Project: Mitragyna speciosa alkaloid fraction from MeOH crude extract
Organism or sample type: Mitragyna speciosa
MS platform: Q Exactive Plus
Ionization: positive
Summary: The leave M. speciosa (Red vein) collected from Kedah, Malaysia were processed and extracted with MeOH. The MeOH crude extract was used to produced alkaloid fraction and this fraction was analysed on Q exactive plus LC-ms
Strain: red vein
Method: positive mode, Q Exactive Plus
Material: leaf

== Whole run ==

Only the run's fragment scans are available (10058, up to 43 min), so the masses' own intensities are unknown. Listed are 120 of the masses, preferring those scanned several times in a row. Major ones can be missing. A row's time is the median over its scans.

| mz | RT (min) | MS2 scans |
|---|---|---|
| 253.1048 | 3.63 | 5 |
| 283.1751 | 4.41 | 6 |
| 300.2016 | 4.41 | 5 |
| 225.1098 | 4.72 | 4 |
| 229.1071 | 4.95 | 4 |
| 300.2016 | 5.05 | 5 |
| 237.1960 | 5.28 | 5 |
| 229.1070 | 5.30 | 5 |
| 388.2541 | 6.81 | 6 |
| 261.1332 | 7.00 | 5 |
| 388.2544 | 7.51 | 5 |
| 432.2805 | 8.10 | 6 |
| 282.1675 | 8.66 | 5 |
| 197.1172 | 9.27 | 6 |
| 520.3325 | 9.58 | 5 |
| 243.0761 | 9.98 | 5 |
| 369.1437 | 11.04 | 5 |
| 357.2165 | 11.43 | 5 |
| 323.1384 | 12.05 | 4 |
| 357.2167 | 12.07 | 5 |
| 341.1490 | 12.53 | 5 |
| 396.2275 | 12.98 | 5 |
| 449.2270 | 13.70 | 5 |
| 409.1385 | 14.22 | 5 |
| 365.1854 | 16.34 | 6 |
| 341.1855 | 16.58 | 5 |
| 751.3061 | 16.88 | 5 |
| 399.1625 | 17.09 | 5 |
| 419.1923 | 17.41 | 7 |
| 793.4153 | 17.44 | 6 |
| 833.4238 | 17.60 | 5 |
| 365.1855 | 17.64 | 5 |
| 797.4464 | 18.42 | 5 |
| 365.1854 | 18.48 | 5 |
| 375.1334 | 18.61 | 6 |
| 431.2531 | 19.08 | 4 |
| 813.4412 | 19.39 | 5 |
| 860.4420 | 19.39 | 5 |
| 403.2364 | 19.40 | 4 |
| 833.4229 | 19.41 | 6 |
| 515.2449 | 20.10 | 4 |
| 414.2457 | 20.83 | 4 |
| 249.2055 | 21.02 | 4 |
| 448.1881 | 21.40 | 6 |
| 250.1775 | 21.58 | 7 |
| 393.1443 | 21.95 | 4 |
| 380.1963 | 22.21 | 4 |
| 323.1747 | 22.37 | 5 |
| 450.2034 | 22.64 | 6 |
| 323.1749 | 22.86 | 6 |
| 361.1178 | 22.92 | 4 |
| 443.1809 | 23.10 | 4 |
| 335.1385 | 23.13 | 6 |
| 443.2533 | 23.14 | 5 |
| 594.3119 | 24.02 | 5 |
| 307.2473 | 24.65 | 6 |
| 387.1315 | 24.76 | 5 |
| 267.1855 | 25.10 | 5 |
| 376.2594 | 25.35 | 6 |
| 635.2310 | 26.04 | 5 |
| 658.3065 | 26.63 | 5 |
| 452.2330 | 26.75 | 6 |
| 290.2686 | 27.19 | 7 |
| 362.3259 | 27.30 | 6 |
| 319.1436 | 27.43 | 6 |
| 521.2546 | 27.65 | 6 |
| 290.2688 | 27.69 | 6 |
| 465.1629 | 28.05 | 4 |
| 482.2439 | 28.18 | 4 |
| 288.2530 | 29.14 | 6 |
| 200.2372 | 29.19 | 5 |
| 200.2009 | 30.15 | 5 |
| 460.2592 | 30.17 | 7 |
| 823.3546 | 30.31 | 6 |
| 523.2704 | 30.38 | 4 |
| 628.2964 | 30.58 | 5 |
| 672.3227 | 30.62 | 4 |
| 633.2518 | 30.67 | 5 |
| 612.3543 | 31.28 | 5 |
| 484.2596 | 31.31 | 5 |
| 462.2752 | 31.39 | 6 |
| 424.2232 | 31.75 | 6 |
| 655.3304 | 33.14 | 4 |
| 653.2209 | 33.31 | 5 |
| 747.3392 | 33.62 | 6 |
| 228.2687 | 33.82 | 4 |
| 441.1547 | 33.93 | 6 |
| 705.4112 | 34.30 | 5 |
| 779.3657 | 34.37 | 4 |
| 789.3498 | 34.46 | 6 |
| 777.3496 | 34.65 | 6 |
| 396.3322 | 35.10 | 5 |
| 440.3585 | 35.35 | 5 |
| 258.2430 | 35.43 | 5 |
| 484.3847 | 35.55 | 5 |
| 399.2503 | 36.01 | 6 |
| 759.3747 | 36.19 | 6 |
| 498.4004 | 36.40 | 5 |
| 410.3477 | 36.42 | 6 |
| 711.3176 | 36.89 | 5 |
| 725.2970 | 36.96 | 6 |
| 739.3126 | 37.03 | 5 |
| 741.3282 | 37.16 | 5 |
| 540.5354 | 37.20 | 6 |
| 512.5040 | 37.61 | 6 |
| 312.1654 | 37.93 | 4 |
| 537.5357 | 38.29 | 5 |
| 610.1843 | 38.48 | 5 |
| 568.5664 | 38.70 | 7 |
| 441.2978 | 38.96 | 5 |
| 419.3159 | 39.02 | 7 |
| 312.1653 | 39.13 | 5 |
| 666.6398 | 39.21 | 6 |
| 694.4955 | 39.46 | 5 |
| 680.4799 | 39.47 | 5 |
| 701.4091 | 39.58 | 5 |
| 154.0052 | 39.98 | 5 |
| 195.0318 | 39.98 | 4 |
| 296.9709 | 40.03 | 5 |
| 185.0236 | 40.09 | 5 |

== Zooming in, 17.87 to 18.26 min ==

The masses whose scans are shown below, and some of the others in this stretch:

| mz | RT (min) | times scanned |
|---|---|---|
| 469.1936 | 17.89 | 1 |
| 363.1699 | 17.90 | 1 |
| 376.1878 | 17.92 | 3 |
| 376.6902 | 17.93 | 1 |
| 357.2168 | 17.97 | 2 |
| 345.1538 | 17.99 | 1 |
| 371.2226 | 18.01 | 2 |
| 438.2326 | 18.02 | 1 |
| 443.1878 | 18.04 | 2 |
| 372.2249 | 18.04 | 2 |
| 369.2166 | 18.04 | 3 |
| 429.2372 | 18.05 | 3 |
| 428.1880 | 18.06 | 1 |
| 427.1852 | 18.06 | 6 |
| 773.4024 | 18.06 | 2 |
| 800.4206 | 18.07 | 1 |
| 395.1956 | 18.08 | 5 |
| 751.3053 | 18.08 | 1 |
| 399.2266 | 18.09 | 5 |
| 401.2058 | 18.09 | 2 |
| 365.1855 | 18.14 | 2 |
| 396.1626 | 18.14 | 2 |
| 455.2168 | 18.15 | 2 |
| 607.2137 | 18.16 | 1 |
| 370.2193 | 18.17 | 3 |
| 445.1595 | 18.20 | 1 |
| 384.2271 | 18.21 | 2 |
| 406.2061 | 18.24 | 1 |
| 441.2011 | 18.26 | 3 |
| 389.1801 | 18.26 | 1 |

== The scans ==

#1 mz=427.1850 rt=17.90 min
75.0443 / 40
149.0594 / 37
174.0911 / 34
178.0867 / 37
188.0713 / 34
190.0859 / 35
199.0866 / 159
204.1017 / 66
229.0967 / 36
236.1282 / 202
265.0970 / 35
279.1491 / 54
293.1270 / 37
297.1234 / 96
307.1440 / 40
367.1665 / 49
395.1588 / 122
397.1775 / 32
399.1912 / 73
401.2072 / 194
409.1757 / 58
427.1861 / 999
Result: Best ion formula, uncertain: C23H27N2O6+.
Peak assignments: 427.1861 precursor; 409.1757 C23H25N2O5+; 399.1912 C22H27N2O5+; 397.1775 C22H25N2O5+; 395.1588 C22H23N2O5+; 367.1665 C21H23N2O4+; 307.1440 C19H19N2O2+; 297.1234 C17H17N2O3+; 293.1270 C18H17N2O2+; 279.1491 C18H19N2O+; 265.0970 C16H13N2O2+; 236.1282 C13H18NO3+; 229.0967 C13H13N2O2+; 204.1017 C12H14NO2+; 199.0866 C12H11N2O+; 190.0859 C11H12NO2+; 188.0713 C11H10NO2+; 178.0867 C10H12NO2+; 174.0911 C11H12NO+; 149.0594 C9H9O2+; 75.0443 C3H7O2+

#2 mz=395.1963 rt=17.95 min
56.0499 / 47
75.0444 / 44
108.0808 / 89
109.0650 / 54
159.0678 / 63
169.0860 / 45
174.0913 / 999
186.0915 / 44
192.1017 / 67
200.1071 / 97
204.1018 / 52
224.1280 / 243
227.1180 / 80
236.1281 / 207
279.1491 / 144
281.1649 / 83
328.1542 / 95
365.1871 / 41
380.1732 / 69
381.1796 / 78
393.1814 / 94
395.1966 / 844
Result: Ion C23H27N2O4+, likely [M+H]+ of C23H26N2O4; structure open.
Peak assignments: 395.1966 precursor; 381.1796 C22H25N2O4+; 365.1871 C22H25N2O3+; 328.1542 C19H22NO4+; 281.1649 C18H21N2O+; 279.1491 C18H19N2O+; 236.1281 C13H18NO3+; 227.1180 C14H15N2O+; 224.1280 C12H18NO3+; 204.1018 C12H14NO2+; 200.1071 C13H14NO+; 192.1017 C11H14NO2+; 186.0915 C12H12NO+; 174.0913 C11H12NO+; 169.0860 C9H13O3+; 109.0650 C7H9O+; 108.0808 C7H10N+; 75.0444 C3H7O2+; 56.0499 C3H6N+

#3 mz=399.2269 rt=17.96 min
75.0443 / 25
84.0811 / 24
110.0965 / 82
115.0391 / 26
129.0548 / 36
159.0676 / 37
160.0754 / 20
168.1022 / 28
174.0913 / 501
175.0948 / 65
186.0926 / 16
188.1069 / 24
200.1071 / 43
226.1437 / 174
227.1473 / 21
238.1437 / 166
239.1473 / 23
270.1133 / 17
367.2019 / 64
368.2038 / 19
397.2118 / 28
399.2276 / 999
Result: Neutral formula C23H30N2O4 ([M+H]+); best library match Mitragynine, SMILES CCC1CN2CCc3c([nH]c4cccc(OC)c34)C2CC1C(=COC)C(=O)OC.
Peak assignments: 399.2276 precursor; 367.2019 C22H27N2O3+; 270.1133 C16H16NO3+; 238.1437 C13H20NO3+; 226.1437 C12H20NO3+; 200.1071 C13H14NO+; 188.1069 C12H14NO+; 174.0913 C11H12NO+; 168.1022 C9H14NO2+; 160.0754 C10H10NO+; 129.0548 C6H9O3+; 110.0965 C7H12N+; 75.0443 C3H7O2+

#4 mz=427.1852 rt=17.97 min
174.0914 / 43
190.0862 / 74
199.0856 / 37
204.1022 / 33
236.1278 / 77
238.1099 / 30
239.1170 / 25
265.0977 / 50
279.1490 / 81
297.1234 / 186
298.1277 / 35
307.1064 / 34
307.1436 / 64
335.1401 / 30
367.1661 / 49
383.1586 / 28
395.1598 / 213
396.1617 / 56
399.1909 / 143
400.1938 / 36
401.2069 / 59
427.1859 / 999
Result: Ion C23H27N2O6+, likely [M+H]+ of C23H26N2O6; structure open.
Peak assignments: 427.1859 precursor; 399.1909 C22H27N2O5+; 395.1598 C22H23N2O5+; 383.1586 C21H23N2O5+; 367.1661 C21H23N2O4+; 335.1401 C20H19N2O3+; 307.1436 C19H19N2O2+; 307.1064 C18H15N2O3+; 297.1234 C17H17N2O3+; 279.1490 C18H19N2O+; 265.0977 C16H13N2O2+; 239.1170 C15H15N2O+; 238.1099 C15H14N2O+•; 236.1278 C13H18NO3+; 204.1022 C12H14NO2+; 199.0856 C12H11N2O+; 190.0862 C11H12NO2+; 174.0914 C11H12NO+

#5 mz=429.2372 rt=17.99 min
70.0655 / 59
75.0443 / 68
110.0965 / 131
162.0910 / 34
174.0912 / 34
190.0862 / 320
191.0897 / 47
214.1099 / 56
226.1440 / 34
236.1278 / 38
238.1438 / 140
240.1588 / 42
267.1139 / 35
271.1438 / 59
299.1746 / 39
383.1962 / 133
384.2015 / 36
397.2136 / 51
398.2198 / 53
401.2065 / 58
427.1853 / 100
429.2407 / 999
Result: Ion C24H33N2O5+, likely [M+H]+ of C24H32N2O5; structure open.
Peak assignments: 429.2407 precursor; 401.2065 C22H29N2O5+; 398.2198 C23H30N2O4+•; 397.2136 C23H29N2O4+; 383.1962 C22H27N2O4+; 299.1746 C18H23N2O2+; 271.1438 C16H19N2O2+; 267.1139 C16H15N2O2+; 240.1588 C13H22NO3+; 238.1438 C13H20NO3+; 236.1278 C13H18NO3+; 226.1440 C12H20NO3+; 214.1099 C13H14N2O+•; 190.0862 C11H12NO2+; 174.0912 C11H12NO+; 162.0910 C10H12NO+; 110.0965 C7H12N+; 75.0443 C3H7O2+; 70.0655 C4H8N+

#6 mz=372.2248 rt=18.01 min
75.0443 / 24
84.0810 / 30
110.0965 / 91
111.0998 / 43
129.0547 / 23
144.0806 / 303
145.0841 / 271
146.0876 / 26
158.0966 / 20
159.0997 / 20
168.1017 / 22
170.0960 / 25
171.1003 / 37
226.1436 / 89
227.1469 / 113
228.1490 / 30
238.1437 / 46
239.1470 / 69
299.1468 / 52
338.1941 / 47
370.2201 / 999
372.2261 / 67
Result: By mass alone: 144.0806 C10H10N+, 110.0965 C7H12N+.

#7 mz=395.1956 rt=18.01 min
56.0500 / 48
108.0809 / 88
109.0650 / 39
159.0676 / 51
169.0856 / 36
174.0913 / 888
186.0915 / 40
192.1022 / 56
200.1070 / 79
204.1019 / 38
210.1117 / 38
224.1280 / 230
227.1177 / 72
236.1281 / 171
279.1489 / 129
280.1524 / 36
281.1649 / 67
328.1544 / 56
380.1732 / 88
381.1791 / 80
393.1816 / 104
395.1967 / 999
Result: Ion C23H27N2O4+, likely [M+H]+ of C23H26N2O4; structure open.
Peak assignments: 395.1967 precursor; 381.1791 C22H25N2O4+; 328.1544 C19H22NO4+; 281.1649 C18H21N2O+; 279.1489 C18H19N2O+; 236.1281 C13H18NO3+; 227.1177 C14H15N2O+; 224.1280 C12H18NO3+; 210.1117 C11H16NO3+; 204.1019 C12H14NO2+; 200.1070 C13H14NO+; 192.1022 C11H14NO2+; 186.0915 C12H12NO+; 174.0913 C11H12NO+; 169.0856 C9H13O3+; 109.0650 C7H9O+; 108.0809 C7H10N+; 56.0500 C3H6N+

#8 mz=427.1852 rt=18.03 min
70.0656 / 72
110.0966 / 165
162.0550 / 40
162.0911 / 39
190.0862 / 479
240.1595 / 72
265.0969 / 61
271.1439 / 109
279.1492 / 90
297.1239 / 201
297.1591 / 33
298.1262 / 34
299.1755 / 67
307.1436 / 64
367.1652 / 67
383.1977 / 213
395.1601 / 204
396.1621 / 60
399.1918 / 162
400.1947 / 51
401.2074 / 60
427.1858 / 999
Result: Ion C23H27N2O6+, likely [M+H]+ of C23H26N2O6; structure open.
Peak assignments: 427.1858 precursor; 399.1918 C22H27N2O5+; 395.1601 C22H23N2O5+; 383.1977 C22H27N2O4+; 367.1652 C21H23N2O4+; 307.1436 C19H19N2O2+; 299.1755 C18H23N2O2+; 297.1591 C18H21N2O2+; 297.1239 C17H17N2O3+; 279.1492 C18H19N2O+; 271.1439 C16H19N2O2+; 265.0969 C16H13N2O2+; 240.1595 C13H22NO3+; 190.0862 C11H12NO2+; 162.0911 C10H12NO+; 162.0550 C9H8NO2+; 110.0966 C7H12N+; 70.0656 C4H8N+

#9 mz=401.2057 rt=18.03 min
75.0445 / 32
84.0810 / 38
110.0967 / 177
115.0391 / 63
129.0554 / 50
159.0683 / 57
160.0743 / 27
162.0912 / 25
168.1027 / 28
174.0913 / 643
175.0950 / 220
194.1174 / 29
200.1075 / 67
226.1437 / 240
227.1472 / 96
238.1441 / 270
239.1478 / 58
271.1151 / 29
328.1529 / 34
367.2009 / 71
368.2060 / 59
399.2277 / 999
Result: By mass alone: 129.0554 C6H9O3+, 115.0391 C5H7O3+, 110.0967 C7H12N+.

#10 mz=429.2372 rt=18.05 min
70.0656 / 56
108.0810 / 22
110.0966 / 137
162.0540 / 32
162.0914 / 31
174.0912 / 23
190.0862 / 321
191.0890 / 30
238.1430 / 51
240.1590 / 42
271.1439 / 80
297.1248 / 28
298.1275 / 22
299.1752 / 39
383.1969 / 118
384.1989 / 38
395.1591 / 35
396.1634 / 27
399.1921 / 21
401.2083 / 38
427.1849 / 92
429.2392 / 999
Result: [M+H]+ of C24H32N2O5; a weak lead is CCC1CN2CCC3(O)C(=Nc4cccc(OC)c43)C2CCC1C(=COC)C(=O)OC or something close to it.
Peak assignments: 429.2392 precursor; 401.2083 C22H29N2O5+; 399.1921 C22H27N2O5+; 383.1969 C22H27N2O4+; 299.1752 C18H23N2O2+; 297.1248 C17H17N2O3+; 271.1439 C16H19N2O2+; 240.1590 C13H22NO3+; 238.1430 C13H20NO3+; 190.0862 C11H12NO2+; 174.0912 C11H12NO+; 162.0914 C10H12NO+; 110.0966 C7H12N+; 108.0810 C7H10N+; 70.0656 C4H8N+

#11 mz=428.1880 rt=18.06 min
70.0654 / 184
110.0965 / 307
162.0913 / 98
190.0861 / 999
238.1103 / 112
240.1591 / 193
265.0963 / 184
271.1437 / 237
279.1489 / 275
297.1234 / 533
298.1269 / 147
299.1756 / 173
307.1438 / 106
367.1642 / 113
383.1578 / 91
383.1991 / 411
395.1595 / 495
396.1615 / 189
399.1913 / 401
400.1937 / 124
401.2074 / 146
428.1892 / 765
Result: By mass alone: 110.0965 C7H12N+, 70.0654 C4H8N+. Possible markers: 70.0654 (proline immonium).

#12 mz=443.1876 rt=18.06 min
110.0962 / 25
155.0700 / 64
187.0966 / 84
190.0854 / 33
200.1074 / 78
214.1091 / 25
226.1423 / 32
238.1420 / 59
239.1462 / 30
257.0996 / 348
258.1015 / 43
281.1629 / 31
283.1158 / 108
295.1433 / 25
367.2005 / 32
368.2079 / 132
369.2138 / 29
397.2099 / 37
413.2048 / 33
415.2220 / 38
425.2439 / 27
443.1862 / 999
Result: Ion C19H32NaO10+, likely [M+Na]+ of C19H32O10; structure open. Class: Carboxylic acids and derivatives. Another ion of the same compound would help confirm this.
Peak assignments: 443.1862 precursor; 283.1158 C12H20NaO6+; 257.0996 C10H18NaO6+; 187.0966 C9H15O4+; 155.0700 C8H11O3+

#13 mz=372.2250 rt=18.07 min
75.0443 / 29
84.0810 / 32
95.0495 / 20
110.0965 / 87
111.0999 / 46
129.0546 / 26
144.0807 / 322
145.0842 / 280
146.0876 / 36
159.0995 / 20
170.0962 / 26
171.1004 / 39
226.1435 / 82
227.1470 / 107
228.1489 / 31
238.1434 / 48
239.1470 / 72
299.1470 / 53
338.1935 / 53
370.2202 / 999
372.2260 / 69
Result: By mass alone: 144.0807 C10H10N+, 110.0965 C7H12N+.

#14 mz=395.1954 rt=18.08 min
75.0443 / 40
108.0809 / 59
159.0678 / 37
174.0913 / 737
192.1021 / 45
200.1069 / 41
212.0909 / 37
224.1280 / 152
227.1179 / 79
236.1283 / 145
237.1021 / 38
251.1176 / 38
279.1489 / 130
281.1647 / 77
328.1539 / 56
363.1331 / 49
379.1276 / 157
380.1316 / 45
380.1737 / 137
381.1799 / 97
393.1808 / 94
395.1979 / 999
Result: Ion C23H27N2O4+, likely [M+H]+ of C23H26N2O4; structure open.
Peak assignments: 395.1979 precursor; 381.1799 C22H25N2O4+; 380.1737 C22H24N2O4+•; 328.1539 C19H22NO4+; 281.1647 C18H21N2O+; 279.1489 C18H19N2O+; 251.1176 C16H15N2O+; 237.1021 C15H13N2O+; 236.1283 C13H18NO3+; 227.1179 C14H15N2O+; 224.1280 C12H18NO3+; 212.0909 C10H14NO4+; 200.1069 C13H14NO+; 192.1021 C11H14NO2+; 174.0913 C11H12NO+; 108.0809 C7H10N+; 75.0443 C3H7O2+

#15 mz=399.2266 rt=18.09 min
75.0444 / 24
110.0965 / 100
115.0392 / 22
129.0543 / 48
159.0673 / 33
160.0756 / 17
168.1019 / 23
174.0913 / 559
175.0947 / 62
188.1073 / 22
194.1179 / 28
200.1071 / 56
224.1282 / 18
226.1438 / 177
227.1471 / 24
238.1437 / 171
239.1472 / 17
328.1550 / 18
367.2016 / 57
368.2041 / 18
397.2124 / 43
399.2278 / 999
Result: Neutral formula C23H30N2O4 ([M+H]+); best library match Mitragynine, SMILES CCC1CN2CCc3c([nH]c4cccc(OC)c34)C2CC1C(=COC)C(=O)OC. Isomers are not excluded.
Peak assignments: 399.2278 precursor; 367.2016 C22H27N2O3+; 328.1550 C19H22NO4+; 238.1437 C13H20NO3+; 226.1438 C12H20NO3+; 200.1071 C13H14NO+; 194.1179 C11H16NO2+; 188.1073 C12H14NO+; 174.0913 C11H12NO+; 168.1019 C9H14NO2+; 160.0756 C10H10NO+; 129.0543 C6H9O3+; 110.0965 C7H12N+

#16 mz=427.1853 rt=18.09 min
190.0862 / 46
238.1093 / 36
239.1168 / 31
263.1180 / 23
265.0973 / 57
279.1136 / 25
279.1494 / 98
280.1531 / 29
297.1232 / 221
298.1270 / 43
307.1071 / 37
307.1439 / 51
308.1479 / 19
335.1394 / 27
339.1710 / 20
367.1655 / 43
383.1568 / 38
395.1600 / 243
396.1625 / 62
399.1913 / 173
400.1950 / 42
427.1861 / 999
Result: Ion C23H27N2O6+, likely [M+H]+ of C23H26N2O6; structure open.
Peak assignments: 427.1861 precursor; 399.1913 C22H27N2O5+; 395.1600 C22H23N2O5+; 367.1655 C21H23N2O4+; 339.1710 C20H23N2O3+; 335.1394 C20H19N2O3+; 307.1439 C19H19N2O2+; 307.1071 C18H15N2O3+; 297.1232 C17H17N2O3+; 279.1494 C18H19N2O+; 279.1136 C17H15N2O2+; 265.0973 C16H13N2O2+; 263.1180 C17H15N2O+; 239.1168 C15H15N2O+; 238.1093 C15H14N2O+•; 190.0862 C11H12NO2+

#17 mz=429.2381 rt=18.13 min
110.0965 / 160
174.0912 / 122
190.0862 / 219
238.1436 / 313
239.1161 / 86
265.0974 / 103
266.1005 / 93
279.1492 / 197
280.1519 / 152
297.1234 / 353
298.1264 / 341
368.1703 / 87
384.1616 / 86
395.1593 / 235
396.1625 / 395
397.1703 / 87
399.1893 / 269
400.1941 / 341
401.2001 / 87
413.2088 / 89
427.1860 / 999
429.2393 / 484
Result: Ion formula C24H33N2O5+; adduct and structure open. This scan alone may not settle the call.

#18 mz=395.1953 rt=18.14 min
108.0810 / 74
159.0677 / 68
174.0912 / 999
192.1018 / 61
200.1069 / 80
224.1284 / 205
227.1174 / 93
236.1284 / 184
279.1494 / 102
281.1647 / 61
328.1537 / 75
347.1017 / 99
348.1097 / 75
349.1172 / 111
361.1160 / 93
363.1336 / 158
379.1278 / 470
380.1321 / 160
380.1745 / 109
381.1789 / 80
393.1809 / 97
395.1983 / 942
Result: Ion C23H27N2O4+, likely [M+H]+ of C23H26N2O4; structure open.
Peak assignments: 395.1983 precursor; 381.1789 C22H25N2O4+; 380.1745 C22H24N2O4+•; 328.1537 C19H22NO4+; 281.1647 C18H21N2O+; 279.1494 C18H19N2O+; 236.1284 C13H18NO3+; 227.1174 C14H15N2O+; 224.1284 C12H18NO3+; 200.1069 C13H14NO+; 192.1018 C11H14NO2+; 174.0912 C11H12NO+; 108.0810 C7H10N+

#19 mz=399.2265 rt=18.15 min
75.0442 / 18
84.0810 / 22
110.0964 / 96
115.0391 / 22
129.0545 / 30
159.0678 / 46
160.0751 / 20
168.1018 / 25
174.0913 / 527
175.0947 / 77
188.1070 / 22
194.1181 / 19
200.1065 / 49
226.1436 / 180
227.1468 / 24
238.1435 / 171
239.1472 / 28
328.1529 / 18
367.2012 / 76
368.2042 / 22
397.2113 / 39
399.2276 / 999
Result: [M+H]+ of Mitragynine (C23H30N2O4); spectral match. CCC1CN2CCc3c([nH]c4cccc(OC)c34)C2CC1C(=COC)C(=O)OC. Belongs to Alkaloids and derivatives > Corynanthean-type alkaloids.
Peak assignments: 399.2276 precursor; 367.2012 C22H27N2O3+; 238.1435 C13H20NO3+; 226.1436 C12H20NO3+; 200.1065 C13H14NO+; 194.1181 C11H16NO2+; 188.1070 C12H14NO+; 174.0913 C11H12NO+; 168.1018 C9H14NO2+; 160.0751 C10H10NO+; 129.0545 C6H9O3+; 110.0964 C7H12N+; 75.0442 C3H7O2+

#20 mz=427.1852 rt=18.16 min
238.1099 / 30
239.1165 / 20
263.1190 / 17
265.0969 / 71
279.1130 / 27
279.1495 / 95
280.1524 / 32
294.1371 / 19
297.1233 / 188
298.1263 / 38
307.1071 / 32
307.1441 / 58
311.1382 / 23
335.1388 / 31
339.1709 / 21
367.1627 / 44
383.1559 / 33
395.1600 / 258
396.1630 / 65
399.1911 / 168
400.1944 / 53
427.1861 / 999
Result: Ion C23H27N2O6+, likely [M+H]+ of C23H26N2O6; structure open.
Peak assignments: 427.1861 precursor; 399.1911 C22H27N2O5+; 395.1600 C22H23N2O5+; 339.1709 C20H23N2O3+; 335.1388 C20H19N2O3+; 311.1382 C18H19N2O3+; 307.1441 C19H19N2O2+; 307.1071 C18H15N2O3+; 297.1233 C17H17N2O3+; 279.1495 C18H19N2O+; 279.1130 C17H15N2O2+; 265.0969 C16H13N2O2+; 263.1190 C17H15N2O+; 238.1099 C15H14N2O+•

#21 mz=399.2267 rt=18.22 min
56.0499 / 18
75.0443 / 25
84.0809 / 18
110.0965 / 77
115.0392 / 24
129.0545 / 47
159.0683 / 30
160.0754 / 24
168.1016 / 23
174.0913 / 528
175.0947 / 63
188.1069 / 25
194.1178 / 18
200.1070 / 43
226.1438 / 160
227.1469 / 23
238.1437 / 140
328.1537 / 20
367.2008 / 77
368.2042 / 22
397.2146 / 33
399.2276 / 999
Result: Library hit: Mitragynine; C23H30N2O4; [M+H]+; CCC1CN2CCc3c([nH]c4cccc(OC)c34)C2CC1C(=COC)C(=O)OC. Isomers are not excluded. Compound class: Alkaloids and derivatives / Corynanthean-type alkaloids.
Peak assignments: 399.2276 precursor; 367.2008 C22H27N2O3+; 328.1537 C19H22NO4+; 238.1437 C13H20NO3+; 226.1438 C12H20NO3+; 200.1070 C13H14NO+; 194.1178 C11H16NO2+; 188.1069 C12H14NO+; 174.0913 C11H12NO+; 168.1016 C9H14NO2+; 160.0754 C10H10NO+; 129.0545 C6H9O3+; 110.0965 C7H12N+; 84.0809 C5H10N+ tetrahydropyridinium (piperidine type)

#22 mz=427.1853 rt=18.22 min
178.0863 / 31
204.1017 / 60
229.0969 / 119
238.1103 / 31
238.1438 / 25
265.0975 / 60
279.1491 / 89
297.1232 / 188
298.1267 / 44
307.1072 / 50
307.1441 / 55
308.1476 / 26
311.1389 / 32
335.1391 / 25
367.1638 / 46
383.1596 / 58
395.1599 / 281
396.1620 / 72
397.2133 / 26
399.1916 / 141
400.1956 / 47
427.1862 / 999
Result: Ion C23H27N2O6+, likely [M+H]+ of C23H26N2O6; structure open.
Peak assignments: 427.1862 precursor; 399.1916 C22H27N2O5+; 395.1599 C22H23N2O5+; 383.1596 C21H23N2O5+; 367.1638 C21H23N2O4+; 335.1391 C20H19N2O3+; 311.1389 C18H19N2O3+; 307.1441 C19H19N2O2+; 307.1072 C18H15N2O3+; 297.1232 C17H17N2O3+; 279.1491 C18H19N2O+; 265.0975 C16H13N2O2+; 238.1438 C13H20NO3+; 238.1103 C15H14N2O+•; 229.0969 C13H13N2O2+; 204.1017 C12H14NO2+; 178.0863 C10H12NO2+

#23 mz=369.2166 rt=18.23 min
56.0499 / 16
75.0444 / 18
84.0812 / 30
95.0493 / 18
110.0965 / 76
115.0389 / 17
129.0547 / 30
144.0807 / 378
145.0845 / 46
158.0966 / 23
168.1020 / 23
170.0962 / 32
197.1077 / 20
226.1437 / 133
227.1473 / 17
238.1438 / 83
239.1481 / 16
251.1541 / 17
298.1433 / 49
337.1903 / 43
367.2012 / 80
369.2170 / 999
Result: Level 2: Hirsutine | C22H28N2O3 | [M+H]+ | CCC1CN2CCc3c([nH]c4ccccc34)C2CC1C(=COC)C(=O)OC Stereochemistry is not determined.
Peak assignments: 369.2170 precursor; 337.1903 C21H25N2O2+; 298.1433 C18H20NO3+; 251.1541 C17H19N2+; 238.1438 C13H20NO3+; 226.1437 C12H20NO3+; 170.0962 C12H12N+; 168.1020 C9H14NO2+; 158.0966 C11H12N+; 144.0807 C10H10N+; 129.0547 C6H9O3+; 110.0965 C7H12N+; 95.0493 C6H7O+; 84.0812 C5H10N+ tetrahydropyridinium (piperidine type); 75.0444 C3H7O2+

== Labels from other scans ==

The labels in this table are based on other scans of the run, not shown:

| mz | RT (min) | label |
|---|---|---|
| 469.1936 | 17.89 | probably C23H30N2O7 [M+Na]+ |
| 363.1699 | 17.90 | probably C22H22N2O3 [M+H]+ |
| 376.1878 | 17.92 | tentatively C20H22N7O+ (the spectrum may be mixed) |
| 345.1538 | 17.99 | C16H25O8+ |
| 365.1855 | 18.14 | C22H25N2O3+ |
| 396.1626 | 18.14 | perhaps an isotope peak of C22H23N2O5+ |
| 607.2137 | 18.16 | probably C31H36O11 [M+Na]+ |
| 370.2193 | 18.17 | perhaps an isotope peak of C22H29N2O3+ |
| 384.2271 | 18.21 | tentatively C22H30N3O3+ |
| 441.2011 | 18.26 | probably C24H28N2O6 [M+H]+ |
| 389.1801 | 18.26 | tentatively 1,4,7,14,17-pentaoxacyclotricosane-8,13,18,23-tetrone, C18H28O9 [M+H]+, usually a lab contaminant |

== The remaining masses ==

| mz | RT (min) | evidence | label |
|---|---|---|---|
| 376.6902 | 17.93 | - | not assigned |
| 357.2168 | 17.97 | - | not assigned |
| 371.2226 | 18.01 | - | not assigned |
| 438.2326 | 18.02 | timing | probably [M+NH4]+ of the molecule that gives 443.1878 (C19H32O10) |
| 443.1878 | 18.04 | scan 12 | probably C19H32O10 [M+Na]+ |
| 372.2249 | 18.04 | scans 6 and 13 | not assigned |
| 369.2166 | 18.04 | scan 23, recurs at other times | putatively Hirsutine, C22H28N2O3 [M+H]+ (perhaps background, or a peak's tail) |
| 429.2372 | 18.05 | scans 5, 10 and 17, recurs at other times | tentatively CCC1CN2CCC3(O)C(=Nc4cccc(OC)c43)C2CCC1C(=COC)C(=O)OC or an isomer, C24H32N2O5 [M+H]+ (perhaps background, or a peak's tail) |
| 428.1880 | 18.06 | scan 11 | not assigned |
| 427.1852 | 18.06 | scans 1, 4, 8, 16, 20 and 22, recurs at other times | probably C23H26N2O6 [M+H]+ (perhaps background, or a peak's tail) |
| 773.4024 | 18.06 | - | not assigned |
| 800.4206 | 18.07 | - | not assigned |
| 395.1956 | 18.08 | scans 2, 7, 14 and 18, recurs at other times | probably C23H26N2O4 [M+H]+ (perhaps background, or a peak's tail) |
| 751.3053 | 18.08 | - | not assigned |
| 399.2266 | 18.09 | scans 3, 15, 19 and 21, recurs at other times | putatively Mitragynine, C23H30N2O4 [M+H]+ (perhaps background, or a peak's tail) |
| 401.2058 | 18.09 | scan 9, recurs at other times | not assigned (perhaps background, or a peak's tail) |
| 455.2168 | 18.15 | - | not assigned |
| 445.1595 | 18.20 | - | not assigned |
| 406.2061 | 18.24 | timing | probably [M+NH4]+ of the molecule that gives 389.1801 (C18H28O9), usually a lab contaminant |

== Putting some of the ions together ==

- At 18.04 min, 2 masses probably come from one molecule, C19H32O10: 443.1878 [M+Na]+ and 438.2326 [M+NH4]+.
- At 18.26 min, 2 masses probably come from one molecule, tentatively 1,4,7,14,17-pentaoxacyclotricosane-8,13,18,23-tetrone (C18H28O9), usually a lab contaminant: 389.1801 [M+H]+ and 406.2061 [M+NH4]+.